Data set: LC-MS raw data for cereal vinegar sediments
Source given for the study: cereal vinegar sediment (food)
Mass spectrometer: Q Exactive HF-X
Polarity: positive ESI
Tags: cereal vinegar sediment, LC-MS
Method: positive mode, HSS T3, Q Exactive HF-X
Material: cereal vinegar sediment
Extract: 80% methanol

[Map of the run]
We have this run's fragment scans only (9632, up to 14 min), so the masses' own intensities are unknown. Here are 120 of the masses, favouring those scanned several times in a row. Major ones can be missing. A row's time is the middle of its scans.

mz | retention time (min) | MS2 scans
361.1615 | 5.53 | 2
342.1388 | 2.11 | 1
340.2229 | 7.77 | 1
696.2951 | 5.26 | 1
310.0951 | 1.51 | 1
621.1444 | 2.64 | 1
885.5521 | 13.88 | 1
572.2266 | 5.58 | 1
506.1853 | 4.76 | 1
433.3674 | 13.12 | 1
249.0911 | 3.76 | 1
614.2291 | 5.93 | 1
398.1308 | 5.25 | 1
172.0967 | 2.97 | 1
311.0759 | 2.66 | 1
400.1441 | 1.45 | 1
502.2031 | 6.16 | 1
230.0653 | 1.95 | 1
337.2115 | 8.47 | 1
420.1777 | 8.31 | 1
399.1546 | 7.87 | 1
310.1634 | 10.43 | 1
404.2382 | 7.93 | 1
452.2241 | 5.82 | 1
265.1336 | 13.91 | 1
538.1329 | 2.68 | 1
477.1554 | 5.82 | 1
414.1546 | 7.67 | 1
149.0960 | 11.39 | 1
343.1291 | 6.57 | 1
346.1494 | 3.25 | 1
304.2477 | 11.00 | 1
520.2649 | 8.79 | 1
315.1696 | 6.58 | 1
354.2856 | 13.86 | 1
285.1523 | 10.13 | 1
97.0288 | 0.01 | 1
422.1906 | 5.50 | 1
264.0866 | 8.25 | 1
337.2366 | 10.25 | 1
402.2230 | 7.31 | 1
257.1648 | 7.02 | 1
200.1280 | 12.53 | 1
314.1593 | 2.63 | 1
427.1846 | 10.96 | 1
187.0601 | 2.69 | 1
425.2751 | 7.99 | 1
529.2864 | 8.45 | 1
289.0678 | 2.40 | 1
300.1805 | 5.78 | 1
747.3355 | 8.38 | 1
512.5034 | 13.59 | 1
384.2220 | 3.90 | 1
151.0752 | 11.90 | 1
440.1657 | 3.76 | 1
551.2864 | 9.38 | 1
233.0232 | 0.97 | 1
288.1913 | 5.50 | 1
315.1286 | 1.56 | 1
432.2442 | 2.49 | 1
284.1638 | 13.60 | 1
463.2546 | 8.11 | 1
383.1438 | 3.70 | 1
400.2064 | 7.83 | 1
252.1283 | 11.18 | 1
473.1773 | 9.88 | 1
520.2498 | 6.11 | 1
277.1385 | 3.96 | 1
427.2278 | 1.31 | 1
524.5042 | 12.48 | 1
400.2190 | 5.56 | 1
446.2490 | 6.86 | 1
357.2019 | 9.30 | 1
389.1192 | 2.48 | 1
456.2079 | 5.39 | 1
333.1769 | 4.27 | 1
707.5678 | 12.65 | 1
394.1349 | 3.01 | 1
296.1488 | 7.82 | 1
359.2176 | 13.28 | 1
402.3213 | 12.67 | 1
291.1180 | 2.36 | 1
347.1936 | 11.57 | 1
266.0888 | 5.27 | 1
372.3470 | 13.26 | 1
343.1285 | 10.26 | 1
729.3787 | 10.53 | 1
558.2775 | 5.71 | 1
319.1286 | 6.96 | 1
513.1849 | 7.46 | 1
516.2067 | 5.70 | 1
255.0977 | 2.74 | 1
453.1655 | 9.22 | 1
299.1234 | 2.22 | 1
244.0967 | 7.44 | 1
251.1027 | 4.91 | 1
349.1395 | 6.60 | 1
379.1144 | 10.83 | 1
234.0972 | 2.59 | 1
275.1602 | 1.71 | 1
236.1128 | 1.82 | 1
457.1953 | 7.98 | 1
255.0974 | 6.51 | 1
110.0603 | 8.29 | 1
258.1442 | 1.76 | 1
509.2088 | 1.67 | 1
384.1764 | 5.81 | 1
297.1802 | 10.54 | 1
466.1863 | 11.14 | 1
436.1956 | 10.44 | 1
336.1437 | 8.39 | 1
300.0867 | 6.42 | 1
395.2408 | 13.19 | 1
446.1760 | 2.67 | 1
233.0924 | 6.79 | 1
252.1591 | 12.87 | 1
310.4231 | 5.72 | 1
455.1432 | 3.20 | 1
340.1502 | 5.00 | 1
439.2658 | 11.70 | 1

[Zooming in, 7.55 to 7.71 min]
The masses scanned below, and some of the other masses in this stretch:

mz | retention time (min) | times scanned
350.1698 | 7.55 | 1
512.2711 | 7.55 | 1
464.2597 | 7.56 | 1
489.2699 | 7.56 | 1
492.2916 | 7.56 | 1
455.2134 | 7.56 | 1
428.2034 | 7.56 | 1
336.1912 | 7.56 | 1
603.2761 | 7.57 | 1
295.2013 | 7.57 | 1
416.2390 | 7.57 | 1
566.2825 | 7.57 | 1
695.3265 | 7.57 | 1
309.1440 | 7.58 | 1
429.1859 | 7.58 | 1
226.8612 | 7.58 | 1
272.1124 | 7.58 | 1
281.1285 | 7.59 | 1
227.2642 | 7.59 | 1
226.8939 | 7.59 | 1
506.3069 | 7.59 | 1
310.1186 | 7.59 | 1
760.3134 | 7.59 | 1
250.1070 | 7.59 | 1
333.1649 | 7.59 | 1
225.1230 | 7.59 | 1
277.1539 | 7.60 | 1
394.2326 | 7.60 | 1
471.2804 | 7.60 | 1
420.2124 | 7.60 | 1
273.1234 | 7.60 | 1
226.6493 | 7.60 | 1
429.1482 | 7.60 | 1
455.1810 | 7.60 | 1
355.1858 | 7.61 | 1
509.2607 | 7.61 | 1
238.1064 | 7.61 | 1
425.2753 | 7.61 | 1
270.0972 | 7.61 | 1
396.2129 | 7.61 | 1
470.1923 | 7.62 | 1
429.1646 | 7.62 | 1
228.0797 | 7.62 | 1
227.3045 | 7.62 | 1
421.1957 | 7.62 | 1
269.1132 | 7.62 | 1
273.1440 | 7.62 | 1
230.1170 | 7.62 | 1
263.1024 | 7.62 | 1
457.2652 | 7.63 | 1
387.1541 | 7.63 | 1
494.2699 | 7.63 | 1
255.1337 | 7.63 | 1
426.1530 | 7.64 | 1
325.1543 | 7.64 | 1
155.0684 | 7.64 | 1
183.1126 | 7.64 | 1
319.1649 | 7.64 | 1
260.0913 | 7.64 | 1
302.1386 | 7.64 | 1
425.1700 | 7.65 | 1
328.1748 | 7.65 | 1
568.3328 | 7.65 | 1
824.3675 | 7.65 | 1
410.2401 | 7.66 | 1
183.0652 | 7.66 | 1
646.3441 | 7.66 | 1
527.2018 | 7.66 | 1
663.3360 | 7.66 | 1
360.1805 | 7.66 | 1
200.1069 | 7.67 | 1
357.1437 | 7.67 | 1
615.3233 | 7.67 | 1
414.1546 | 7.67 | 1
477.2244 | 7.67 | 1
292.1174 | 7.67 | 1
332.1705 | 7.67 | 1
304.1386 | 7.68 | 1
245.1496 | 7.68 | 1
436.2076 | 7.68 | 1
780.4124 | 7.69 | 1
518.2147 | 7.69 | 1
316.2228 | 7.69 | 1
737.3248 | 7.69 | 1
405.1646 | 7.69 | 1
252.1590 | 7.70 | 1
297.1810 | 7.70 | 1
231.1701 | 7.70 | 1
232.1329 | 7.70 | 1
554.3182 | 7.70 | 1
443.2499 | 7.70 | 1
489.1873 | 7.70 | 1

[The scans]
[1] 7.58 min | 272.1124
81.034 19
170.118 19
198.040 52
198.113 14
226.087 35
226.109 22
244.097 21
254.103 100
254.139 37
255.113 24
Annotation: Likely formula C12H17NO6 ([M+H]+, ion C12H18NO6+). (p = 0.95).
Peak assignments:
254.103 = C12H16NO5+ loss of H2O
226.109 = C11H16NO4+ loss of CH2O2
198.113 = C10H16NO3+ loss of C2H2O3
198.040 = C8H8NO5+ loss of C4H10O
170.118 = C9H16NO2+ loss of C3H2O4
81.034 = C5H5O+ loss of C7H13NO5

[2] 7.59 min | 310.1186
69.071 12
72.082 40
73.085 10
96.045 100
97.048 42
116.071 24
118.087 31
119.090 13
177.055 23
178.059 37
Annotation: Best ion formula, uncertain: C17H16N3O3+. Possibly formed in the source.

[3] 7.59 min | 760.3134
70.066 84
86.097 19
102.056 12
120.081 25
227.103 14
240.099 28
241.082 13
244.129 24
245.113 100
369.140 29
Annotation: Low-mass fragments fit 120.081 C8H10N+, 102.056 C4H8NO2+, 86.097 C5H12N+, 70.066 C4H8N+. Possible markers: 120.081 (phenylalanine immonium), 86.097 (leucine or isoleucine immonium), 70.066 (proline immonium).

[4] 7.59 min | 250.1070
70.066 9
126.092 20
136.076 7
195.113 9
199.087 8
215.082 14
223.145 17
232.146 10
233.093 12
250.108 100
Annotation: Best ion formula, uncertain: C13H16NO4+.

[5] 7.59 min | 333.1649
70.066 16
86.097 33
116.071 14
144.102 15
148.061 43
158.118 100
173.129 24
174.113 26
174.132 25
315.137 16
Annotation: Likely formula C14H24N2O7 ([M+H]+, ion C14H25N2O7+). (p = 0.98).
Peak assignments:
174.113 = C8H16NO3+ loss of C6H9NO4
173.129 = C8H17N2O2+ loss of C6H8O5
158.118 = C8H16NO2+ loss of C6H9NO5
148.061 = C5H10NO4+ loss of C9H15NO3
144.102 = C7H14NO2+ loss of C7H11NO5
116.071 = C5H10NO2+
86.097 = C5H12N+
70.066 = C4H8N+

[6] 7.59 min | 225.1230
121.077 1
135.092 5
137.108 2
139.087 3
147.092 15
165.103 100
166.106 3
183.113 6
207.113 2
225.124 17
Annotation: Ion formula C11H17N2O3+; adduct and structure open. (p = 1.00).
Peak assignments:
225.124 = C11H17N2O3+ (precursor)
183.113 = C9H15N2O2+ loss of C2H2O
165.103 = C9H13N2O+ loss of C2H4O2
147.092 = C9H11N2+ loss of C2H6O3
135.092 = C8H11N2+ loss of C3H6O3

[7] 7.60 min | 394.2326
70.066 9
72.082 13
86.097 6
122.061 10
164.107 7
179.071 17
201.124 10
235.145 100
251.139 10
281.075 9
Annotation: Likely formula C20H31N3O5 ([M+H]+, ion C20H32N3O5+). (p = 1.00).
Peak assignments:
251.139 = C13H19N2O3+ loss of C7H13NO2
235.145 = C13H19N2O2+ loss of C7H13NO3
201.124 = C9H17N2O3+ loss of C11H15NO2
179.071 = C10H11O3+
164.107 = C10H14NO+
122.061 = C7H8NO+
86.097 = C5H12N+
72.082 = C4H10N+
70.066 = C4H8N+

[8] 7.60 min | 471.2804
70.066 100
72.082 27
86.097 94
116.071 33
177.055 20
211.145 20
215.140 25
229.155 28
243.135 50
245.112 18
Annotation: Likely formula C22H38N4O7 ([M+H]+, ion C22H39N4O7+). (p = 0.96).
Peak assignments:
243.135 = C11H19N2O4+
229.155 = C11H21N2O3+
215.140 = C10H19N2O3+
211.145 = C11H19N2O2+
177.055 = C10H9O3+
116.071 = C5H10NO2+
86.097 = C5H12N+
72.082 = C4H10N+
70.066 = C4H8N+

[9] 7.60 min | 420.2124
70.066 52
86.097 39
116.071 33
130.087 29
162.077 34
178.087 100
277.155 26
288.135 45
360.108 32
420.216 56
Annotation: Likely formula C21H29N3O6 ([M+H]+, ion C21H30N3O6+). (p = 0.83).
Peak assignments:
420.216 = C21H30N3O6+ (precursor)
288.135 = C15H18N3O3+ loss of C6H12O3
277.155 = C15H21N2O3+ loss of C6H9NO3
178.087 = C10H12NO2+
162.077 = C6H12NO4+
130.087 = C6H12NO2+
116.071 = C5H10NO2+
86.097 = C5H12N+
70.066 = C4H8N+

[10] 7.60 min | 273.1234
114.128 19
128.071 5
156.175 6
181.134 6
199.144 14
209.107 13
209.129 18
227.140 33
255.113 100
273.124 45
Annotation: Ion formula C15H17N2O3+; adduct and structure open. (p = 0.97).
Peak assignments:
273.124 = C15H17N2O3+ (precursor)
255.113 = C15H15N2O2+ loss of H2O
209.107 = C14H13N2+ loss of CH2O2 + H2O
128.071 = C6H10NO2+ loss of C9H7NO

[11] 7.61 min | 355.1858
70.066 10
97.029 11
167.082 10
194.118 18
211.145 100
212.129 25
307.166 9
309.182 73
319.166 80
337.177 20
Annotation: Ion formula C17H27N2O6+; adduct and structure open. (p = 0.97).
Peak assignments:
337.177 = C17H25N2O5+ loss of H2O
319.166 = C17H23N2O4+ loss of 2 H2O
309.182 = C16H25N2O4+ loss of CH2O2
307.166 = C16H23N2O4+ loss of CH4O2
212.129 = C11H18NO3+ loss of C6H9NO3
211.145 = C11H19N2O2+ loss of C6H8O4
194.118 = C11H16NO2+ loss of C6H11NO4
167.082 = C8H11N2O2+ loss of C9H16O4
97.029 = C5H5O2+
70.066 = C4H8N+

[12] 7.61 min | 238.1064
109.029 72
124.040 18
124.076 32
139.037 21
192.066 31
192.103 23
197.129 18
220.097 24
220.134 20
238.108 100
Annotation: Likely formula C12H15NO4 ([M+H]+, ion C12H16NO4+). (p = 0.75).
Peak assignments:
238.108 = C12H16NO4+ (precursor)
220.097 = C12H14NO3+ loss of H2O
192.103 = C11H14NO2+ loss of CH2O2
192.066 = C10H10NO3+ loss of C2H6O
124.076 = C7H10NO+ loss of C5H6O3
124.040 = C6H6NO2+ loss of C6H10O2
109.029 = C6H5O2+ loss of C6H11NO2

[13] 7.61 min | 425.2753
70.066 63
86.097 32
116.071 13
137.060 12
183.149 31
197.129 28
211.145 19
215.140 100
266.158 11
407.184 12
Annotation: Likely formula C21H36N4O5 ([M+H]+, ion C21H37N4O5+). (p = 1.00).
Peak assignments:
215.140 = C10H19N2O3+
211.145 = C11H19N2O2+
197.129 = C10H17N2O2+
183.149 = C10H19N2O+
137.060 = C8H9O2+
116.071 = C5H10NO2+
86.097 = C5H12N+
70.066 = C4H8N+

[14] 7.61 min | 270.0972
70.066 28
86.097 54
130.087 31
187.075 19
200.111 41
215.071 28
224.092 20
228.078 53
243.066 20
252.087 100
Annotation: Best ion formula, uncertain: C12H16NO6+.

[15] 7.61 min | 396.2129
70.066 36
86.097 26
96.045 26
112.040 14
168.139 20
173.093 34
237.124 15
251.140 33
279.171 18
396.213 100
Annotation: Ion C19H30N3O6+; neutral C19H29N3O6, RDBE 7; structure open.
Peak assignments:
396.213 = C19H30N3O6+ (precursor)
279.171 = C15H23N2O3+ loss of C4H7NO3
251.140 = C13H19N2O3+ loss of C6H11NO3
237.124 = C12H17N2O3+ loss of C7H13NO3
173.093 = C7H13N2O3+
168.139 = C10H18NO+
112.040 = C5H6NO2+
96.045 = C5H6NO+
86.097 = C5H12N+
70.066 = C4H8N+

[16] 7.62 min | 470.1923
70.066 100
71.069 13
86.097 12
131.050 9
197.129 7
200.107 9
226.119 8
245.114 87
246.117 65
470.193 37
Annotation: Low-mass fragments fit 86.097 C5H12N+, 70.066 C4H8N+. Possible markers: 70.066 (proline immonium).

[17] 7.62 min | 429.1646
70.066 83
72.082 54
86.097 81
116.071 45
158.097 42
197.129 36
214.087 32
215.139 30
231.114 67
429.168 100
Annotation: Low-mass fragments fit 158.097 C11H12N+, 116.071 C5H10NO2+, 86.097 C5H12N+, 72.082 C4H10N+, 70.066 C4H8N+. Possible markers: 86.097 (leucine or isoleucine immonium), 70.066 (proline immonium). Candidate ion formulas, none certain: C22H25N2O7+ 0.12.

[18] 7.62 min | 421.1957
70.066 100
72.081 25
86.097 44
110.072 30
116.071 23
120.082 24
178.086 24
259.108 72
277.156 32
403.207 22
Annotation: Best ion formula, uncertain: C19H30N2NaO7+. This ion alone may not settle the call. (p = 0.61).
Peak assignments:
277.156 = C15H21N2O3+ loss of C4H9NaO4
178.086 = C10H12NO2+
120.082 = C8H10N+
116.071 = C5H10NO2+
86.097 = C5H12N+
72.081 = C4H10N+
70.066 = C4H8N+

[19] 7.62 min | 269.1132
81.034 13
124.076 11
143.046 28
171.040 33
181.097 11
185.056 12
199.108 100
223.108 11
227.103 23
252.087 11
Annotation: Ion formula C12H17N2O5+; adduct and structure open. (p = 0.99).
Peak assignments:
252.087 = C12H14NO5+ loss of NH3
227.103 = C10H15N2O4+ loss of C2H2O
223.108 = C11H15N2O3+ loss of CH2O2
199.108 = C9H15N2O3+ loss of C3H2O2
185.056 = C7H9N2O4+ loss of C5H8O
181.097 = C9H13N2O2+ loss of C3H4O3
171.040 = C6H7N2O4+ loss of C6H10O
143.046 = C5H7N2O3+ loss of C7H10O2
124.076 = C7H10NO+ loss of C5H7NO4
81.034 = C5H5O+ loss of C7H12N2O4

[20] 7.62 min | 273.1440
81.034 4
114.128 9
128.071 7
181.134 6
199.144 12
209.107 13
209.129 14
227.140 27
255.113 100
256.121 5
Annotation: Ion formula C12H21N2O5+; adduct and structure open. This ion alone may not settle the call. Much of the strong signal is not assigned to this ion.

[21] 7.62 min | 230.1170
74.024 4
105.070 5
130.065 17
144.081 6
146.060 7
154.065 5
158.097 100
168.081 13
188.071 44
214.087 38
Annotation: Neutral losses: C3H6 to 188.071. Low-mass fragments fit 146.060 C9H8NO+, 144.081 C10H10N+, 130.065 C9H8N+. Possible markers: 130.065 (indole methylene).

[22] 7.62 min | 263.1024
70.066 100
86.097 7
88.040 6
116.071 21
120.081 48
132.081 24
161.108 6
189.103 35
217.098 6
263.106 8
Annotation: Likely formula C13H14N2O4 ([M+H]+, ion C13H15N2O4+). (p = 0.82). Class: Carboxylic acids and derivatives.
Peak assignments:
263.106 = C13H15N2O4+ (precursor)
217.098 = C12H13N2O2+ loss of CH2O2
189.103 = C11H13N2O+ loss of C2H2O3
161.108 = C10H13N2+ loss of C3H2O4
132.081 = C9H10N+ loss of C4H5NO4
120.081 = C8H10N+ loss of C5H5NO4
116.071 = C5H10NO2+ loss of C8H5NO2
88.040 = C3H6NO2+ loss of C10H9NO2
70.066 = C4H8N+ loss of C9H7NO4

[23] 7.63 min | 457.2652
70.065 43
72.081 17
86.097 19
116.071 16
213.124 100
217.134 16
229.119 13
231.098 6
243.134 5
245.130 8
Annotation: Likely formula C21H36N4O7 ([M+H]+, ion C21H37N4O7+). (p = 0.84).
Peak assignments:
245.130 = C14H17N2O2+
243.134 = C11H19N2O4+
231.098 = C9H15N2O5+
229.119 = C10H17N2O4+
217.134 = C13H17N2O+
213.124 = C10H17N2O3+
116.071 = C5H10NO2+
86.097 = C5H12N+
72.081 = C4H10N+
70.065 = C4H8N+

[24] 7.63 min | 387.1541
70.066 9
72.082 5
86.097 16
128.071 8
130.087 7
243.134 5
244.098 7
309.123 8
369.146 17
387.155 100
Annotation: Neutral losses: H2O to 369.146. Low-mass fragments fit 130.087 C6H12NO2+, 128.071 C6H10NO2+, 86.097 C5H12N+, 72.082 C4H10N+, 70.066 C4H8N+. Possible markers: 86.097 (leucine or isoleucine immonium), 70.066 (proline immonium).

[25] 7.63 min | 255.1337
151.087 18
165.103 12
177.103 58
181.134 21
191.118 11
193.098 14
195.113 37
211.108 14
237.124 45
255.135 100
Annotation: Ion formula C12H19N2O4+; adduct and structure open. (p = 0.99).
Peak assignments:
255.135 = C12H19N2O4+ (precursor)
237.124 = C12H17N2O3+ loss of H2O
211.108 = C10H15N2O3+ loss of C2H4O
195.113 = C10H15N2O2+ loss of C2H4O2
193.098 = C10H13N2O2+ loss of C2H6O2
191.118 = C11H15N2O+ loss of CH2O2 + H2O
181.134 = C10H17N2O+ loss of C2H2O3
177.103 = C10H13N2O+ loss of C2H6O3
165.103 = C9H13N2O+ loss of C3H6O3
151.087 = C8H11N2O+ loss of C4H8O3

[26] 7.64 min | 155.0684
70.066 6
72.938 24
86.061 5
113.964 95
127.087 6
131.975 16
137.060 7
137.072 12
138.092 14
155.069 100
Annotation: Best ion formula, uncertain: C6H12NaO3+. The call may need more than this one scan.

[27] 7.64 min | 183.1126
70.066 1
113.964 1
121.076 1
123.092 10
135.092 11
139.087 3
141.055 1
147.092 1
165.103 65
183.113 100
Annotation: Ion formula C9H15N2O2+; adduct and structure open. (p = 0.99).
Peak assignments:
183.113 = C9H15N2O2+ (precursor)
165.103 = C9H13N2O+ loss of H2O
139.087 = C7H11N2O+ loss of C2H4O
135.092 = C8H11N2+ loss of CH4O2
123.092 = C7H11N2+ loss of C2H4O2

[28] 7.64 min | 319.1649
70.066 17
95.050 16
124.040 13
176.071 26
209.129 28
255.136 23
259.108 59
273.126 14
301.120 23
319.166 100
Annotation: Best ion formula, uncertain: C17H23N2O4+. (p = 0.85).
Peak assignments:
319.166 = C17H23N2O4+ (precursor)
259.108 = C14H15N2O3+ loss of C3H8O
255.136 = C12H19N2O4+ loss of C5H4
209.129 = C11H17N2O2+ loss of C6H6O2
176.071 = C10H10NO2+ loss of C7H13NO2
124.040 = C6H6NO2+ loss of C11H17NO2
95.050 = C6H7O+
70.066 = C4H8N+

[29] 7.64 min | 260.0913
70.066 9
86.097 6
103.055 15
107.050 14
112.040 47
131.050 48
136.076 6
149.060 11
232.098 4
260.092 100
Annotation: Ion formula C14H14NO4+; adduct and structure open. (p = 0.98).
Peak assignments:
260.092 = C14H14NO4+ (precursor)
232.098 = C13H14NO3+ loss of CO
149.060 = C9H9O2+ loss of C5H5NO2
136.076 = C8H10NO+ loss of C6H4O3
131.050 = C9H7O+ loss of C5H7NO3
112.040 = C5H6NO2+ loss of C9H8O2
107.050 = C7H7O+ loss of C7H7NO3
103.055 = C8H7+ loss of C6H7NO4
70.066 = C4H8N+ loss of C10H6O4

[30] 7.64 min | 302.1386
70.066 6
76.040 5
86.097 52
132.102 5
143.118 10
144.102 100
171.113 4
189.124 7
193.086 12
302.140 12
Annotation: Best ion formula, uncertain: C17H20NO4+. (p = 0.53).
Peak assignments:
302.140 = C17H20NO4+ (precursor)
193.086 = C11H13O3+ loss of C6H7NO
144.102 = C7H14NO2+ loss of C10H6O2
132.102 = C6H14NO2+ loss of C11H6O2
86.097 = C5H12N+
76.040 = C2H6NO2+
70.066 = C4H8N+

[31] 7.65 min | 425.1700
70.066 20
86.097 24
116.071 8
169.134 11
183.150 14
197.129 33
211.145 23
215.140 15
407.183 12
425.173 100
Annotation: Low-mass fragments fit 169.134 C9H17N2O+, 116.071 C5H10NO2+, 86.097 C5H12N+, 70.066 C4H8N+. Possible markers: 86.097 (leucine or isoleucine immonium), 70.066 (proline immonium). Candidate ion formulas, none certain: C15H29N4O8S+ 0.39.

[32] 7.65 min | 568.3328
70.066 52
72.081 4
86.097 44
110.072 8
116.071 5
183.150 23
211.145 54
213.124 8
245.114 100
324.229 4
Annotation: Likely formula C27H45N5O8 ([M+H]+, ion C27H46N5O8+). (p = 0.98).
Peak assignments:
245.114 = C10H17N2O5+
213.124 = C10H17N2O3+
211.145 = C11H19N2O2+
183.150 = C10H19N2O+
116.071 = C5H10NO2+
110.072 = C5H8N3+
86.097 = C5H12N+
72.081 = C4H10N+
70.066 = C4H8N+

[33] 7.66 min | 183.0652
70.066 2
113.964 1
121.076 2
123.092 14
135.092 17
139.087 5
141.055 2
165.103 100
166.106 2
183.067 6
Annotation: No annotation.

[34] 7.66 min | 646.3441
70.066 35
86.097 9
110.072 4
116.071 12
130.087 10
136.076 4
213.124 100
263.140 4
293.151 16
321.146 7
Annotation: Ion formula C32H48N5O9+; adduct and structure open. (p = 0.91).
Peak assignments:
321.146 = C16H21N2O5+
293.151 = C15H21N2O4+
213.124 = C10H17N2O3+
136.076 = C8H10NO+
130.087 = C6H12NO2+
116.071 = C5H10NO2+
86.097 = C5H12N+
70.066 = C4H8N+

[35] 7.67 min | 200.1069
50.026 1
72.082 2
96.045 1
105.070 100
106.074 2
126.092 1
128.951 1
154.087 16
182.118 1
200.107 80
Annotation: Ion formula C13H14NO+; adduct and structure open. (p = 0.98).
Candidates for C13H14NO [M]+, with the chance of each:
1-(2-phenylethyl)pyridin-1-ium-3-ol, Oc1ccc[n+](CCc2ccccc2)c1 0.15
1-[(3-methylphenyl)methyl]pyridin-1-ium-3-ol, Cc1cccc(C[n+]2cccc(O)c2)c1 0.14
1-[(2-methylphenyl)methyl]pyridin-1-ium-3-ol, Cc1ccccc1C[n+]1cccc(O)c1 0.04
other 0.67
Peak assignments:
200.107 = C13H14NO+ (precursor)
105.070 = C8H9+ loss of C5H5NO

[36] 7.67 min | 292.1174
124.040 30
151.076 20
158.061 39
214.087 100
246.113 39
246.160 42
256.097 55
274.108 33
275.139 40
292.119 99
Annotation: Likely formula C15H17NO5 ([M+H]+, ion C15H18NO5+). (p = 0.83).
Peak assignments:
292.119 = C15H18NO5+ (precursor)
274.108 = C15H16NO4+ loss of H2O
256.097 = C15H14NO3+ loss of 2 H2O
246.113 = C14H16NO3+ loss of CH2O2
214.087 = C13H12NO2+ loss of C2H6O3
158.061 = C10H8NO+ loss of C5H10O4
151.076 = C9H11O2+ loss of C6H7NO3
124.040 = C6H6NO2+ loss of C9H12O3

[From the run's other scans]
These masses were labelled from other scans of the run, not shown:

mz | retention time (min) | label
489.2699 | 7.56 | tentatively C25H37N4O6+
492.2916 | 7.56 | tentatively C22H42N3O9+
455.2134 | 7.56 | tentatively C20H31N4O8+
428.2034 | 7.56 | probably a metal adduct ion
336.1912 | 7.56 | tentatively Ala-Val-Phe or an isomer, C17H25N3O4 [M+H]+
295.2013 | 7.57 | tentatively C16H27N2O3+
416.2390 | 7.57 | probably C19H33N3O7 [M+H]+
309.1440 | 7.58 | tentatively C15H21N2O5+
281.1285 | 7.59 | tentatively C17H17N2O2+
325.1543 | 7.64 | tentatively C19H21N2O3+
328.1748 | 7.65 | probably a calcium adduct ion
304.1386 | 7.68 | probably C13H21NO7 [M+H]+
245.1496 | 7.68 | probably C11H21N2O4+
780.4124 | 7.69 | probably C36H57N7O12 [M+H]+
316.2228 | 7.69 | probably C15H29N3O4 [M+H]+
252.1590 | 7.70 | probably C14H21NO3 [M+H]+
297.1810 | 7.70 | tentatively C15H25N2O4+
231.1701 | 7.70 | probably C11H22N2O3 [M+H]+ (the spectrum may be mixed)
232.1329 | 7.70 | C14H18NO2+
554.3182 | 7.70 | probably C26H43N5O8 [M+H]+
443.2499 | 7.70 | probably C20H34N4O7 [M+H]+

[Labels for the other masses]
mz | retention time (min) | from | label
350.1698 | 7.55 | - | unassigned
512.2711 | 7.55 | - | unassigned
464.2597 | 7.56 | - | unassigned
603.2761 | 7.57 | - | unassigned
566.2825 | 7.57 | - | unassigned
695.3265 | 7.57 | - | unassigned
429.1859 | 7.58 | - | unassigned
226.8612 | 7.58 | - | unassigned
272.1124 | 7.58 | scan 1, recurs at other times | probably C12H17NO6 [M+H]+ (perhaps background, or a peak's tail)
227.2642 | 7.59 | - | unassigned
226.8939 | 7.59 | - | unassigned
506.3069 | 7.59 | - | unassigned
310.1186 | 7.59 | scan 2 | tentatively C17H16N3O3+
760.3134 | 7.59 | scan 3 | unassigned
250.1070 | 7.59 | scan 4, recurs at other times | tentatively C13H16NO4+ (perhaps background, or a peak's tail)
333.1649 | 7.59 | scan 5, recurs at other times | probably C14H24N2O7 [M+H]+ (perhaps background, or a peak's tail)
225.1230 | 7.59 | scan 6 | C11H17N2O3+
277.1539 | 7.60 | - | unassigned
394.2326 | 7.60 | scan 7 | probably C20H31N3O5 [M+H]+
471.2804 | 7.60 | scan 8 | probably C22H38N4O7 [M+H]+
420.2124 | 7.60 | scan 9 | probably C21H29N3O6 [M+H]+
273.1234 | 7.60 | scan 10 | C15H17N2O3+
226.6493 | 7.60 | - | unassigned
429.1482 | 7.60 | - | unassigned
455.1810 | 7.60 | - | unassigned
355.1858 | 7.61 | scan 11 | C17H27N2O6+
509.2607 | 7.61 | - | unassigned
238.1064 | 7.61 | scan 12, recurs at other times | probably C12H15NO4 [M+H]+ (perhaps background, or a peak's tail)
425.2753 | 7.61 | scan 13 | probably C21H36N4O5 [M+H]+
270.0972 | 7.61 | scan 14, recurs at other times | tentatively C12H16NO6+ (perhaps background, or a peak's tail)
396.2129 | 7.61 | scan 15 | C19H30N3O6+
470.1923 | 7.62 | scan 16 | unassigned
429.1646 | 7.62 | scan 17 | unassigned
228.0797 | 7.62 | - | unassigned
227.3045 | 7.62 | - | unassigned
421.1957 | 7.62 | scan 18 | tentatively C19H30N2NaO7+
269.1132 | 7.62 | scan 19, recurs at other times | C12H17N2O5+ (perhaps background, or a peak's tail)
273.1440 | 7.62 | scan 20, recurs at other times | probably C12H21N2O5+ (the spectrum may be mixed) (perhaps background, or a peak's tail)
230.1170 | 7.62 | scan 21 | unassigned
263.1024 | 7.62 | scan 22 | probably C13H14N2O4 [M+H]+
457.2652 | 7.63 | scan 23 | probably C21H36N4O7 [M+H]+
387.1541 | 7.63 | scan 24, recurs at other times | unassigned (perhaps background, or a peak's tail)
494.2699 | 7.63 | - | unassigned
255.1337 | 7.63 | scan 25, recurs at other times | C12H19N2O4+ (perhaps background, or a peak's tail)
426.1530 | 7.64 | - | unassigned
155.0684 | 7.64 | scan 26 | tentatively C6H12NaO3+
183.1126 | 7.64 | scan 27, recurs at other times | C9H15N2O2+ (perhaps background, or a peak's tail)
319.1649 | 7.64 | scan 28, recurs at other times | tentatively C17H23N2O4+ (perhaps background, or a peak's tail)
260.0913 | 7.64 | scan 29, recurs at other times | C14H14NO4+ (perhaps background, or a peak's tail)
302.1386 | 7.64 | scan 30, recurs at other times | tentatively C17H20NO4+ (perhaps background, or a peak's tail)
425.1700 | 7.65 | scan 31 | unassigned
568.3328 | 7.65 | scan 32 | probably C27H45N5O8 [M+H]+
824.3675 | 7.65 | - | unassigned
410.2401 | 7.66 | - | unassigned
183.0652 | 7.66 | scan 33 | unassigned
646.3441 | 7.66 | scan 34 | C32H48N5O9+
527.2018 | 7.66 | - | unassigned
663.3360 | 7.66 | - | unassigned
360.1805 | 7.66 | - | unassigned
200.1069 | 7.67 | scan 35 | C13H14NO+
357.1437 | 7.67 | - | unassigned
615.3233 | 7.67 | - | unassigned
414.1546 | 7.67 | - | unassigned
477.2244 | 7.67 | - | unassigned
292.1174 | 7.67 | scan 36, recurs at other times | probably C15H17NO5 [M+H]+ (perhaps background, or a peak's tail)
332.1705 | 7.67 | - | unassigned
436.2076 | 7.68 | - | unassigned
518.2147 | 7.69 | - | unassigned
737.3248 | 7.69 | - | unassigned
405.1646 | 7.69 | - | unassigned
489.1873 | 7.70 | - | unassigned